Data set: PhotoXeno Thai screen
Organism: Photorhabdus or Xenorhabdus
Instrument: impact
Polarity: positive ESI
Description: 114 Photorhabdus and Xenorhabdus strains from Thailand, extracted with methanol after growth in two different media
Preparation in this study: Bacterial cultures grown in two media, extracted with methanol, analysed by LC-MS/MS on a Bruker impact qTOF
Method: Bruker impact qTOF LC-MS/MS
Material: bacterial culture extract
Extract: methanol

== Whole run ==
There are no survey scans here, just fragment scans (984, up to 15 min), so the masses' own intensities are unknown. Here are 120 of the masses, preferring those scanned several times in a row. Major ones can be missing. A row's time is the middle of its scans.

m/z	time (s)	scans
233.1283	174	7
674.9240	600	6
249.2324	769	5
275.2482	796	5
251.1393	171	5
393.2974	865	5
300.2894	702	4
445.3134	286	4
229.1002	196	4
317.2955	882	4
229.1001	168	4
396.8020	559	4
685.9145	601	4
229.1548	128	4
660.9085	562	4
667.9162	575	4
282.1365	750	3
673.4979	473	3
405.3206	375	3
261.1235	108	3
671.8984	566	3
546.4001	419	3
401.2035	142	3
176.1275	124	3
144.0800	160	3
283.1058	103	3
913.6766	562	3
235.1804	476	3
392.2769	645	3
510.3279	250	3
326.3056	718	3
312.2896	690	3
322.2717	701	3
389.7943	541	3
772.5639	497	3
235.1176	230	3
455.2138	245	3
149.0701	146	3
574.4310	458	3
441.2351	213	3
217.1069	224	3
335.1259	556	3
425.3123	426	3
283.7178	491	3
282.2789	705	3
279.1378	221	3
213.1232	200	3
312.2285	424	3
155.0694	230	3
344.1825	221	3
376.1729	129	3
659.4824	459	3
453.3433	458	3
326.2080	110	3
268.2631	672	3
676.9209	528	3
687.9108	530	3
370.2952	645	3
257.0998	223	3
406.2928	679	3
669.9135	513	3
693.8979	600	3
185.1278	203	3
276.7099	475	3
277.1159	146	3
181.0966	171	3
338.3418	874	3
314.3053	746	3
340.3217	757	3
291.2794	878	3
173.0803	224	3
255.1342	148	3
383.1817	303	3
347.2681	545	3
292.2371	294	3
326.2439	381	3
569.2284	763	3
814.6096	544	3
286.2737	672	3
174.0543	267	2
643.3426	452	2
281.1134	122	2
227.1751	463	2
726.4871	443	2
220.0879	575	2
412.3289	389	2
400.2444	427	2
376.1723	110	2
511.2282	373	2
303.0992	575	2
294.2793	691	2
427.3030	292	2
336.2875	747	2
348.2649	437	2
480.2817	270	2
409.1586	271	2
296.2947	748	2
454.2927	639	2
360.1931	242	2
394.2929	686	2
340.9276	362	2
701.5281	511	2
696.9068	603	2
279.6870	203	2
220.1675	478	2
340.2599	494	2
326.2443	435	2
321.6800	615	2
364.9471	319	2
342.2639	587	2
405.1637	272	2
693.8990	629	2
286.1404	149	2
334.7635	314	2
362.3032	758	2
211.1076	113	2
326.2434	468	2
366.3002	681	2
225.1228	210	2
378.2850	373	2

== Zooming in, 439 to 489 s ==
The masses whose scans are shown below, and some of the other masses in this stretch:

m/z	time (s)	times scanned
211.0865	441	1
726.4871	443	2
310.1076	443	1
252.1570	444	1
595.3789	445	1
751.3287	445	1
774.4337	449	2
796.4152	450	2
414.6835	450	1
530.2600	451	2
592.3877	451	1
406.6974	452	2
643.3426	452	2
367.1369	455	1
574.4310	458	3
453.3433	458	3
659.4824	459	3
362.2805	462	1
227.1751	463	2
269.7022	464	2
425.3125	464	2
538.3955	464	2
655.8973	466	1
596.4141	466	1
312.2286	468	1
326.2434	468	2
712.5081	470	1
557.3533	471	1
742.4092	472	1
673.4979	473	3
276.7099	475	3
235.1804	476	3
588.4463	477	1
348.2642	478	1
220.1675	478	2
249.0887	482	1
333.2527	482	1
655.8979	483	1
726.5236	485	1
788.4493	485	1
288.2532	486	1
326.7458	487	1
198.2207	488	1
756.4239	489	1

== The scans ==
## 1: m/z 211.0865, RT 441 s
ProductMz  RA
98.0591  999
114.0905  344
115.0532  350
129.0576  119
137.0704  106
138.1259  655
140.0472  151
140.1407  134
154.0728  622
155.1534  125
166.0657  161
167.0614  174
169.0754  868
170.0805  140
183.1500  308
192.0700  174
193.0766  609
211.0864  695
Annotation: Composition C13H11N2O+; not identified further. This scan alone may not settle the call.

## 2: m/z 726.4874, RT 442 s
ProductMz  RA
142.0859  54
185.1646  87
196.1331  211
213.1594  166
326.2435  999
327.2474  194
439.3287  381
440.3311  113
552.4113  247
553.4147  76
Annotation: Likely formula C39H63N7O6 ([M+H]+, ion C39H64N7O6+).
Structure candidates for C39H63N7O6 [M+H]+, most likely first: 0.15 CNC(C(=O)NC(C(=O)N(C)C(C(=O)N(C)C(C(=O)N(C)C(C(=O)NCC(=O)c1c[nH]c2ccccc12)C(C)C)C(C)C)C(C)C)C(C)C)C(C)C (in silico) | 0.03 CC(C)C(N)C(=O)N(C)C(C(=O)N(C)C(C(=O)N(C)C(C(=O)N(C)C(C(=O)NCC(=O)c1c[nH]c2ccccc12)C(C)C)C(C)C)C(C)C)C(C)C (in silico) | 0.82 something else
Peak assignments: 142.0859: C7H12NO2+ | 185.1646: C10H21N2O+ | 196.1331: C11H18NO2+ | 213.1594: C11H21N2O2+

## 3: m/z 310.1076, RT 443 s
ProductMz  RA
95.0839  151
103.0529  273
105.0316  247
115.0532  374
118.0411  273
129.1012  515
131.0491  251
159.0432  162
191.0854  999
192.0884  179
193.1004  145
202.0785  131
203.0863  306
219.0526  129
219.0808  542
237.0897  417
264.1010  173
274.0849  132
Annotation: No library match. Formula: undetermined. Losses from the precursor: 2 H2O to 274.0849, CH2O2 to 264.1010.

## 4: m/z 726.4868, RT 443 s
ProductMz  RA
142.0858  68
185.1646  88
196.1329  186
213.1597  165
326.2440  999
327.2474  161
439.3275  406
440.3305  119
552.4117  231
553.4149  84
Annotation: Likely formula C39H63N7O6 ([M+H]+, ion C39H64N7O6+).
Structure candidates for C39H63N7O6 [M+H]+, most likely first: 0.15 CNC(C(=O)NC(C(=O)N(C)C(C(=O)N(C)C(C(=O)N(C)C(C(=O)NCC(=O)c1c[nH]c2ccccc12)C(C)C)C(C)C)C(C)C)C(C)C)C(C)C (in silico) | 0.03 CC(C)C(N)C(=O)N(C)C(C(=O)N(C)C(C(=O)N(C)C(C(=O)N(C)C(C(=O)NCC(=O)c1c[nH]c2ccccc12)C(C)C)C(C)C)C(C)C)C(C)C (in silico) | 0.82 something else
Peak assignments: 142.0858: C7H12NO2+ | 185.1646: C10H21N2O+ | 196.1329: C11H18NO2+ | 213.1597: C11H21N2O2+

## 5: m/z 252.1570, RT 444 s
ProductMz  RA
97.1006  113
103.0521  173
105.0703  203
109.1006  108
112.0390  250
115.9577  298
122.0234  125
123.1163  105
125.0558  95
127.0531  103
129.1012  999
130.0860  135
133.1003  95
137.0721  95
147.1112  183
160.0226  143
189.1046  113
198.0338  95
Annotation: Best ion formula, uncertain: C12H23NNaO3+. This ion alone may not settle the call. Much of the strong signal is not assigned to this ion.

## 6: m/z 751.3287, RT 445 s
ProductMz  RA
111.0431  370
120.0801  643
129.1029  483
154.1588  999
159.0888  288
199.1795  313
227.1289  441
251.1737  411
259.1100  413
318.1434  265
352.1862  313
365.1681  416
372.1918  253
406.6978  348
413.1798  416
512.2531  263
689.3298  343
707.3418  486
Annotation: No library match. Formula: undetermined. Losses from the precursor: CO2 to 707.3418. Small ions: 154.1588 C10H20N+.

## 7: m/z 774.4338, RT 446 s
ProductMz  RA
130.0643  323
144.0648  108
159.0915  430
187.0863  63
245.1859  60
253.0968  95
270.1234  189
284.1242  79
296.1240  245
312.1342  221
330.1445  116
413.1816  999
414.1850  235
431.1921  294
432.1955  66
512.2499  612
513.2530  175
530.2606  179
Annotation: Likely formula C38H59N7O10 ([M+H]+, ion C38H60N7O10+).
Peak assignments: 130.0643: C9H8N+ | 144.0648: C6H10NO3+ | 159.0915: C10H11N2+ | 187.0863: C11H11N2O+ | 530.2606: C26H36N5O7+

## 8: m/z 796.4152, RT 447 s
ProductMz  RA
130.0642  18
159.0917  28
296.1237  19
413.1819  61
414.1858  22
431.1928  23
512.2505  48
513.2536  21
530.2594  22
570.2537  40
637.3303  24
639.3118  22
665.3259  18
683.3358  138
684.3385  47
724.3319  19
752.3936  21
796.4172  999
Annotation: Appears at about the same time as scan 7, and the two masses fit one molecule, C38H59N7O10, as [M+H]+ there and [M+Na]+ here. The ion is then C38H59N7NaO10+.
Peak assignments: 130.0642: C9H8N+ | 159.0917: C10H11N2+ | 796.4172: precursor

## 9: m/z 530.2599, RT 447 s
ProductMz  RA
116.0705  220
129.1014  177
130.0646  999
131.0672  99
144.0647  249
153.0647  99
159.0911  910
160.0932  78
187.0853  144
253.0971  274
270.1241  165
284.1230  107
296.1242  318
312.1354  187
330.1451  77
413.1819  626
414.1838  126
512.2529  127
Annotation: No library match. Formula: undetermined. Losses from the precursor: H2O to 512.2529. Small ions: 116.0705 C5H10NO2+.

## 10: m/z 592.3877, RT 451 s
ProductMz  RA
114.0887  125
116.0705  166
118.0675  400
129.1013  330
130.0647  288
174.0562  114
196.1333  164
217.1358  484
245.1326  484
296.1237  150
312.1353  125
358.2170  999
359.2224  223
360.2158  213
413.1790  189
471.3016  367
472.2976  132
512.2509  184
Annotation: Best ion formula, uncertain: C31H54N5O4S+.
Structure candidates for C31H53N5O4S [M+H]+, most likely first: 0.17 CSCCC(C(=O)N(C)C(C(=O)N(C)C(C(=O)NCCc1ccccc1)C(C)C)C(C)C)N(C)C(=O)C(N)C(C)C | 0.83 something else
Peak assignments: 116.0705: C5H10NO2+ | 118.0675: C5H12NS+ | 130.0647: C9H8N+ | 174.0562: C7H12NO2S+ | 196.1333: C11H18NO2+ | 217.1358: C10H21N2OS+ | 296.1237: C18H18NO3+

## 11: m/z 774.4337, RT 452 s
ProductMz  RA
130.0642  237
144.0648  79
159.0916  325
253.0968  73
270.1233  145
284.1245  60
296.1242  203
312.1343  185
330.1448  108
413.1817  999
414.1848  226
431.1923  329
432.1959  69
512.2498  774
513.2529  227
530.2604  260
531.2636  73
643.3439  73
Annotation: Likely formula C38H59N7O10 ([M+H]+, ion C38H60N7O10+).
Peak assignments: 130.0642: C9H8N+ | 144.0648: C6H10NO3+ | 159.0916: C10H11N2+ | 530.2604: C26H36N5O7+

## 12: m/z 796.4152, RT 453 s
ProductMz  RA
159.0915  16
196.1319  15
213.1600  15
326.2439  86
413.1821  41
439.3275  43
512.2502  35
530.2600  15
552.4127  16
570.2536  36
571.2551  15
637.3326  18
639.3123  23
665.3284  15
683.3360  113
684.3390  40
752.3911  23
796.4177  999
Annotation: Comes out with scan 7, and together they fit one molecule, C38H59N7O10, as [M+H]+ there and [M+Na]+ here. So this ion is probably C38H59N7NaO10+.
Peak assignments: 159.0915: C10H11N2+ | 796.4177: precursor

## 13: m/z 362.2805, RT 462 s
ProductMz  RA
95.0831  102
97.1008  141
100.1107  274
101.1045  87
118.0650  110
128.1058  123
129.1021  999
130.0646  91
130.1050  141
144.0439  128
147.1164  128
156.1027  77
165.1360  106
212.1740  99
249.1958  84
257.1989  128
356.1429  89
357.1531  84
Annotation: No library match. Formula: undetermined. Small ions: 156.1027 C8H14NO2+, 147.1164 C11H15+, 100.1107 C6H14N+, 97.1008 C7H13+.

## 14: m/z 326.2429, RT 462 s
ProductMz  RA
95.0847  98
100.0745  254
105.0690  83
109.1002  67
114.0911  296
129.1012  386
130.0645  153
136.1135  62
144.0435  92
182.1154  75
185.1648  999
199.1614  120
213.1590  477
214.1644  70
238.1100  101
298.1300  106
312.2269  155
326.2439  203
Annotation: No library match. Candidate ion formulas, none certain: C17H32N3O3+, score 0.13.

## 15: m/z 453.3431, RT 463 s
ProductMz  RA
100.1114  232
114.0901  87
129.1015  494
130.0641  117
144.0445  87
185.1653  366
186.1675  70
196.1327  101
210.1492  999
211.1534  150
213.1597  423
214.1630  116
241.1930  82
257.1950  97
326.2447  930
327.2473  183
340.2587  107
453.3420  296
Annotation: Best ion formula, uncertain: C24H45N4O4+.
Peak assignments: 100.1114: C6H14N+ | 114.0901: C6H12NO+ | 130.0641: C9H8N+ | 144.0445: C9H6NO+ | 185.1653: C10H21N2O+ | 196.1327: C11H18NO2+ | 210.1492: C12H20NO2+ | 213.1597: C11H21N2O2+ | 241.1930: C18H25+ | 257.1950: C12H25N4O2+ | 453.3420: precursor

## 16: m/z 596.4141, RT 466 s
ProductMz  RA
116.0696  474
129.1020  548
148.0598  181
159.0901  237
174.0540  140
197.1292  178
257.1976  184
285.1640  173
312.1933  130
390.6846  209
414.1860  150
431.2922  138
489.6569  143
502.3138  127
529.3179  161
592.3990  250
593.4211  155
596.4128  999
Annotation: Likely formula C32H55N5O4 ([M+Na]+, ion C32H55N5NaO4+). This ion alone may not settle the call.
Peak assignments: 116.0696: C5H10NO2+ | 174.0540: C10H8NO2+ | 596.4128: precursor

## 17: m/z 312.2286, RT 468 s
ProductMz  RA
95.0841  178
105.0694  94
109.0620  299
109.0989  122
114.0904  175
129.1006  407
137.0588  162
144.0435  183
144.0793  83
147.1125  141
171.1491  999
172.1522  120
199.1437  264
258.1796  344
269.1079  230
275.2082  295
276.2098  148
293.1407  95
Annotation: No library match. Formula: undetermined. Losses from the precursor: 2 H2O to 276.2098.

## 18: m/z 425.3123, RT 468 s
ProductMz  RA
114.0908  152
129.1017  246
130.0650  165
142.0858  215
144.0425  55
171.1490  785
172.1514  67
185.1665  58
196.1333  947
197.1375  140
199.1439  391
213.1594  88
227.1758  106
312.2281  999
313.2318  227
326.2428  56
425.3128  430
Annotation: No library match. Candidate ion formulas, none certain: C27H41N2O2+, score 0.36.

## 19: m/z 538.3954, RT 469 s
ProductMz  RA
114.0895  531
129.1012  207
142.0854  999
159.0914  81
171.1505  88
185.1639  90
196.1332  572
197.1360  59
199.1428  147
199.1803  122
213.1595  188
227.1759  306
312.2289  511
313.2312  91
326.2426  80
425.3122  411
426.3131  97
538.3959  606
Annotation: Best ion formula, uncertain: C28H52N5O5+.
Peak assignments: 114.0895: C6H12NO+ | 142.0854: C7H12NO2+ | 159.0914: C10H11N2+ | 185.1639: C10H21N2O+ | 196.1332: C11H18NO2+ | 199.1428: C10H19N2O2+ | 199.1803: C11H23N2O+ | 213.1595: C11H21N2O2+ | 312.2289: C16H30N3O3+ | 326.2426: C17H32N3O3+ | 538.3959: precursor

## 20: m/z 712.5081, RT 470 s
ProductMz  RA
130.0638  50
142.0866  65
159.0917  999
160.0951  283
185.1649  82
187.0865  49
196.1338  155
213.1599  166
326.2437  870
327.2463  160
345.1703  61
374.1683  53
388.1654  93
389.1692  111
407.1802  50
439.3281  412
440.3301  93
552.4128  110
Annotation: Likely formula C39H65N7O5 ([M+H]+, ion C39H66N7O5+). Class: Carboxylic acids and derivatives. This scan alone may not settle the call.
Structure candidates for C39H65N7O5 [M+H]+, most likely first: 0.27 Rhabdopeptide J, CNC(C(=O)NC(C(=O)N(C)C(C(=O)N(C)C(C(=O)N(C)C(C(=O)NCCc1c[nH]c2ccccc12)C(C)C)C(C)C)C(C)C)C(C)C)C(C)C | 0.73 something else
Peak assignments: 130.0638: C9H8N+ | 142.0866: C7H12NO2+ | 159.0917: C10H11N2+ | 185.1649: C10H21N2O+ | 187.0865: C11H11N2O+ | 196.1338: C11H18NO2+ | 213.1599: C11H21N2O2+

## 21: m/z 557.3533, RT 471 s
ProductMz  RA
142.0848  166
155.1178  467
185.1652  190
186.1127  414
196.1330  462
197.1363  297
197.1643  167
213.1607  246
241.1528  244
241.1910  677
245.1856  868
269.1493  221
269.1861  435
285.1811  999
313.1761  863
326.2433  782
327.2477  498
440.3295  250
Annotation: Likely formula C27H48N4O8 ([M+H]+, ion C27H49N4O8+).
Peak assignments: 142.0848: C7H12NO2+ | 155.1178: C8H15N2O+ | 185.1652: C10H21N2O+ | 186.1127: C9H16NO3+ | 196.1330: C11H18NO2+ | 197.1363: C9H17N4O+ | 197.1643: C11H21N2O+ | 241.1528: C12H21N2O3+ | 245.1856: C12H25N2O3+ | 313.1761: C15H25N2O5+ | 326.2433: C17H32N3O3+ | 327.2477: C19H35O4+

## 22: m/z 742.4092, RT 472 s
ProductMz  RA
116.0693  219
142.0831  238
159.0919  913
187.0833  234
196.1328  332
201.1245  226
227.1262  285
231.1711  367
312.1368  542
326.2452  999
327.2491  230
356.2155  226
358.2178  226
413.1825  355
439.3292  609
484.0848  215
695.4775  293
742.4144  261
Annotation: Best ion formula, uncertain: C37H56N7O9+. This scan alone may not settle the call.
Peak assignments: 116.0693: C5H10NO2+ | 159.0919: C10H11N2+ | 196.1328: C11H18NO2+ | 742.4144: precursor

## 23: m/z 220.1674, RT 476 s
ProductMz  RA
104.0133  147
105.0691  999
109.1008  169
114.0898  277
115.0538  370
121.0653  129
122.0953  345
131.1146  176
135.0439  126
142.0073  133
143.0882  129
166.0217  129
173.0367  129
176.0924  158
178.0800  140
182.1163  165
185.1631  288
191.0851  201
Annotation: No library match. Candidate ion formulas, none certain: C14H22NO+, score 0.35.

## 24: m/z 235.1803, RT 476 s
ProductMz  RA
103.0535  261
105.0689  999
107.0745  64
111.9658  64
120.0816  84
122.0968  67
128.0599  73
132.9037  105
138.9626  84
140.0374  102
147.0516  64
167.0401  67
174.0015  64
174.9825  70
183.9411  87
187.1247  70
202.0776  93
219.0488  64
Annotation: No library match. Candidate ion formulas, none certain: C14H23N2O+, score 0.15. Small ions: 122.0968 C8H12N+.

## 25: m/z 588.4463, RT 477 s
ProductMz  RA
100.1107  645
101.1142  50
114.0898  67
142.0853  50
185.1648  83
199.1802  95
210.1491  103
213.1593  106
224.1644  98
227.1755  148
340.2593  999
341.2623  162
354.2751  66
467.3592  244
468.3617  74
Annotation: [M+H]+ of C33H57N5O4; a weak lead is CNC(C(=O)N(C)C(C(=O)N(C)C(C(=O)N(C)C(CC(C)C)C(=O)NCCc1ccccc1)C(C)C)C(C)C)C(C)C or something close to it. Class: Carboxylic acids and derivatives.
Peak assignments: 100.1107: C6H14N+ | 114.0898: C6H12NO+ | 142.0853: C7H12NO2+ | 185.1648: C10H21N2O+ | 199.1802: C11H23N2O+ | 210.1491: C12H20NO2+ | 213.1593: C11H21N2O2+ | 224.1644: C13H22NO2+

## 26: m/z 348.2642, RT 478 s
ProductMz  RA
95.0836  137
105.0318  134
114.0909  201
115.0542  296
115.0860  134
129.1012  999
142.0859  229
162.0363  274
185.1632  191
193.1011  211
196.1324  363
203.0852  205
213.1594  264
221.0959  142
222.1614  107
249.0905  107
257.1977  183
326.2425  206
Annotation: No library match. Formula: undetermined. Small ions: 115.0860 C5H11N2O+.

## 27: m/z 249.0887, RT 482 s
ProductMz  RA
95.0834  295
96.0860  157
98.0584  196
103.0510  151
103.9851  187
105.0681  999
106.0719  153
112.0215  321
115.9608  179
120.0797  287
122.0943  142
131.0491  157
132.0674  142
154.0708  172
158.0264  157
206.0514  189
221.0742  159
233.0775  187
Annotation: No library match. Candidate ion formulas, none certain: C9H17N2O4S+, score 0.10. Losses from the precursor: C3H9NO2 to 158.0264.

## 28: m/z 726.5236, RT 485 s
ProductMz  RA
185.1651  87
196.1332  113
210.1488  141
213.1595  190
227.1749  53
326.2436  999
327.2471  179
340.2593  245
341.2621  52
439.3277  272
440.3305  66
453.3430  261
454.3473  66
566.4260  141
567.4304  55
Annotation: Likely formula C40H67N7O5 ([M+H]+, ion C40H68N7O5+).
Peak assignments: 185.1651: C10H21N2O+ | 196.1332: C11H18NO2+ | 210.1488: C12H20NO2+ | 213.1595: C11H21N2O2+ | 227.1749: C12H23N2O2+

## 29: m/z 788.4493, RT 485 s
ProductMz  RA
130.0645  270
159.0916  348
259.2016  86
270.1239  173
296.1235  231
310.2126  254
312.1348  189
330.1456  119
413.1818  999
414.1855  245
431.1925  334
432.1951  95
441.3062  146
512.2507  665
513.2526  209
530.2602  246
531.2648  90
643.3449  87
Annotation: Likely formula C39H61N7O10 ([M+H]+, ion C39H62N7O10+).
Peak assignments: 130.0645: C9H8N+ | 159.0916: C10H11N2+ | 530.2602: C26H36N5O7+

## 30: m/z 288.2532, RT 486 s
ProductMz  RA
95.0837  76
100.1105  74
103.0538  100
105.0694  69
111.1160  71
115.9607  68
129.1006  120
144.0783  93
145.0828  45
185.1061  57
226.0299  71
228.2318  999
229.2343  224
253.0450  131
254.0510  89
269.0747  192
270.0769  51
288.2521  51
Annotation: Best ion formula, uncertain: C16H34NO3+. This scan alone may not settle the call.
Peak assignments: 95.0837: C7H11+ | 100.1105: C6H14N+ | 103.0538: C8H7+ | 105.0694: C8H9+ | 111.1160: C8H15+ | 228.2318: C14H30NO+ (loss of C2H4O2) | 288.2521: precursor

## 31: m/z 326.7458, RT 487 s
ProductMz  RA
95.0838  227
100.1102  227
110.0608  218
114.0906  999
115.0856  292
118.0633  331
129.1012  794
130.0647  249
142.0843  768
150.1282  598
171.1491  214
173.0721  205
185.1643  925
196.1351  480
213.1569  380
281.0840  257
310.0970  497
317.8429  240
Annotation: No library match. Formula: undetermined. Small ions: 115.0856 C5H11N2O+, 100.1102 C6H14N+.

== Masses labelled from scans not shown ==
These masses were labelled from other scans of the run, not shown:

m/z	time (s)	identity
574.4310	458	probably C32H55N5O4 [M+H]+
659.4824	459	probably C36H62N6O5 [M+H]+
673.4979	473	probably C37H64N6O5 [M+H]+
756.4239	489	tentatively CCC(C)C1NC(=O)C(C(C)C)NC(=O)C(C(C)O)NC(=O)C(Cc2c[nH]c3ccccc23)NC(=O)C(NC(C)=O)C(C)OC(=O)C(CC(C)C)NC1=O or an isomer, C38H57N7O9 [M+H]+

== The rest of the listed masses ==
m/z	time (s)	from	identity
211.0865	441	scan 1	probably C13H11N2O+
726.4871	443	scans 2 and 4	probably C39H63N7O6 [M+H]+
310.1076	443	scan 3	unlabelled
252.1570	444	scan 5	tentatively C12H23NNaO3+ (the spectrum may be mixed)
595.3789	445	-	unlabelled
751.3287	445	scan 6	unlabelled
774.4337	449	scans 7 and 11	probably C38H59N7O10 [M+H]+
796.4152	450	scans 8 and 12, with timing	probably [M+Na]+ of the molecule that gives 774.4337 (C38H59N7O10)
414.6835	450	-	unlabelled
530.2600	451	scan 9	unlabelled
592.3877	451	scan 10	tentatively C31H54N5O4S+
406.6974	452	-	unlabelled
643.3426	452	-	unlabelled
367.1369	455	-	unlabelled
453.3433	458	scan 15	tentatively C24H45N4O4+
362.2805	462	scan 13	unlabelled
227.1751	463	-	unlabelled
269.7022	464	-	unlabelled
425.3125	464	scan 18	unlabelled
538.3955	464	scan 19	tentatively C28H52N5O5+
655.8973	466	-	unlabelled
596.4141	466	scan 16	probably C32H55N5O4 [M+Na]+
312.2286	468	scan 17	unlabelled
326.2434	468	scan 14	unlabelled
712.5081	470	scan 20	probably C39H65N7O5 [M+H]+
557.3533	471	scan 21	probably C27H48N4O8 [M+H]+
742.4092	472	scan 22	tentatively C37H56N7O9+
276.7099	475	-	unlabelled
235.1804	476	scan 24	unlabelled
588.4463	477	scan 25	tentatively CNC(C(=O)N(C)C(C(=O)N(C)C(C(=O)N(C)C(CC(C)C)C(=O)NCCc1ccccc1)C(C)C)C(C)C)C(C)C or an isomer, C33H57N5O4 [M+H]+
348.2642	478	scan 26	unlabelled
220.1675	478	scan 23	unlabelled
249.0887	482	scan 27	unlabelled
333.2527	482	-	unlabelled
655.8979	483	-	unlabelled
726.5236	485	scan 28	probably C40H67N7O5 [M+H]+
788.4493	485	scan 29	probably C39H61N7O10 [M+H]+
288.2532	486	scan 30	tentatively C16H34NO3+
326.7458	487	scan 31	unlabelled
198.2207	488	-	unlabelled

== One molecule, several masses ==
- At 449 s, 2 masses probably come from one molecule, C38H59N7O10: 774.4337 [M+H]+ and 796.4152 [M+Na]+.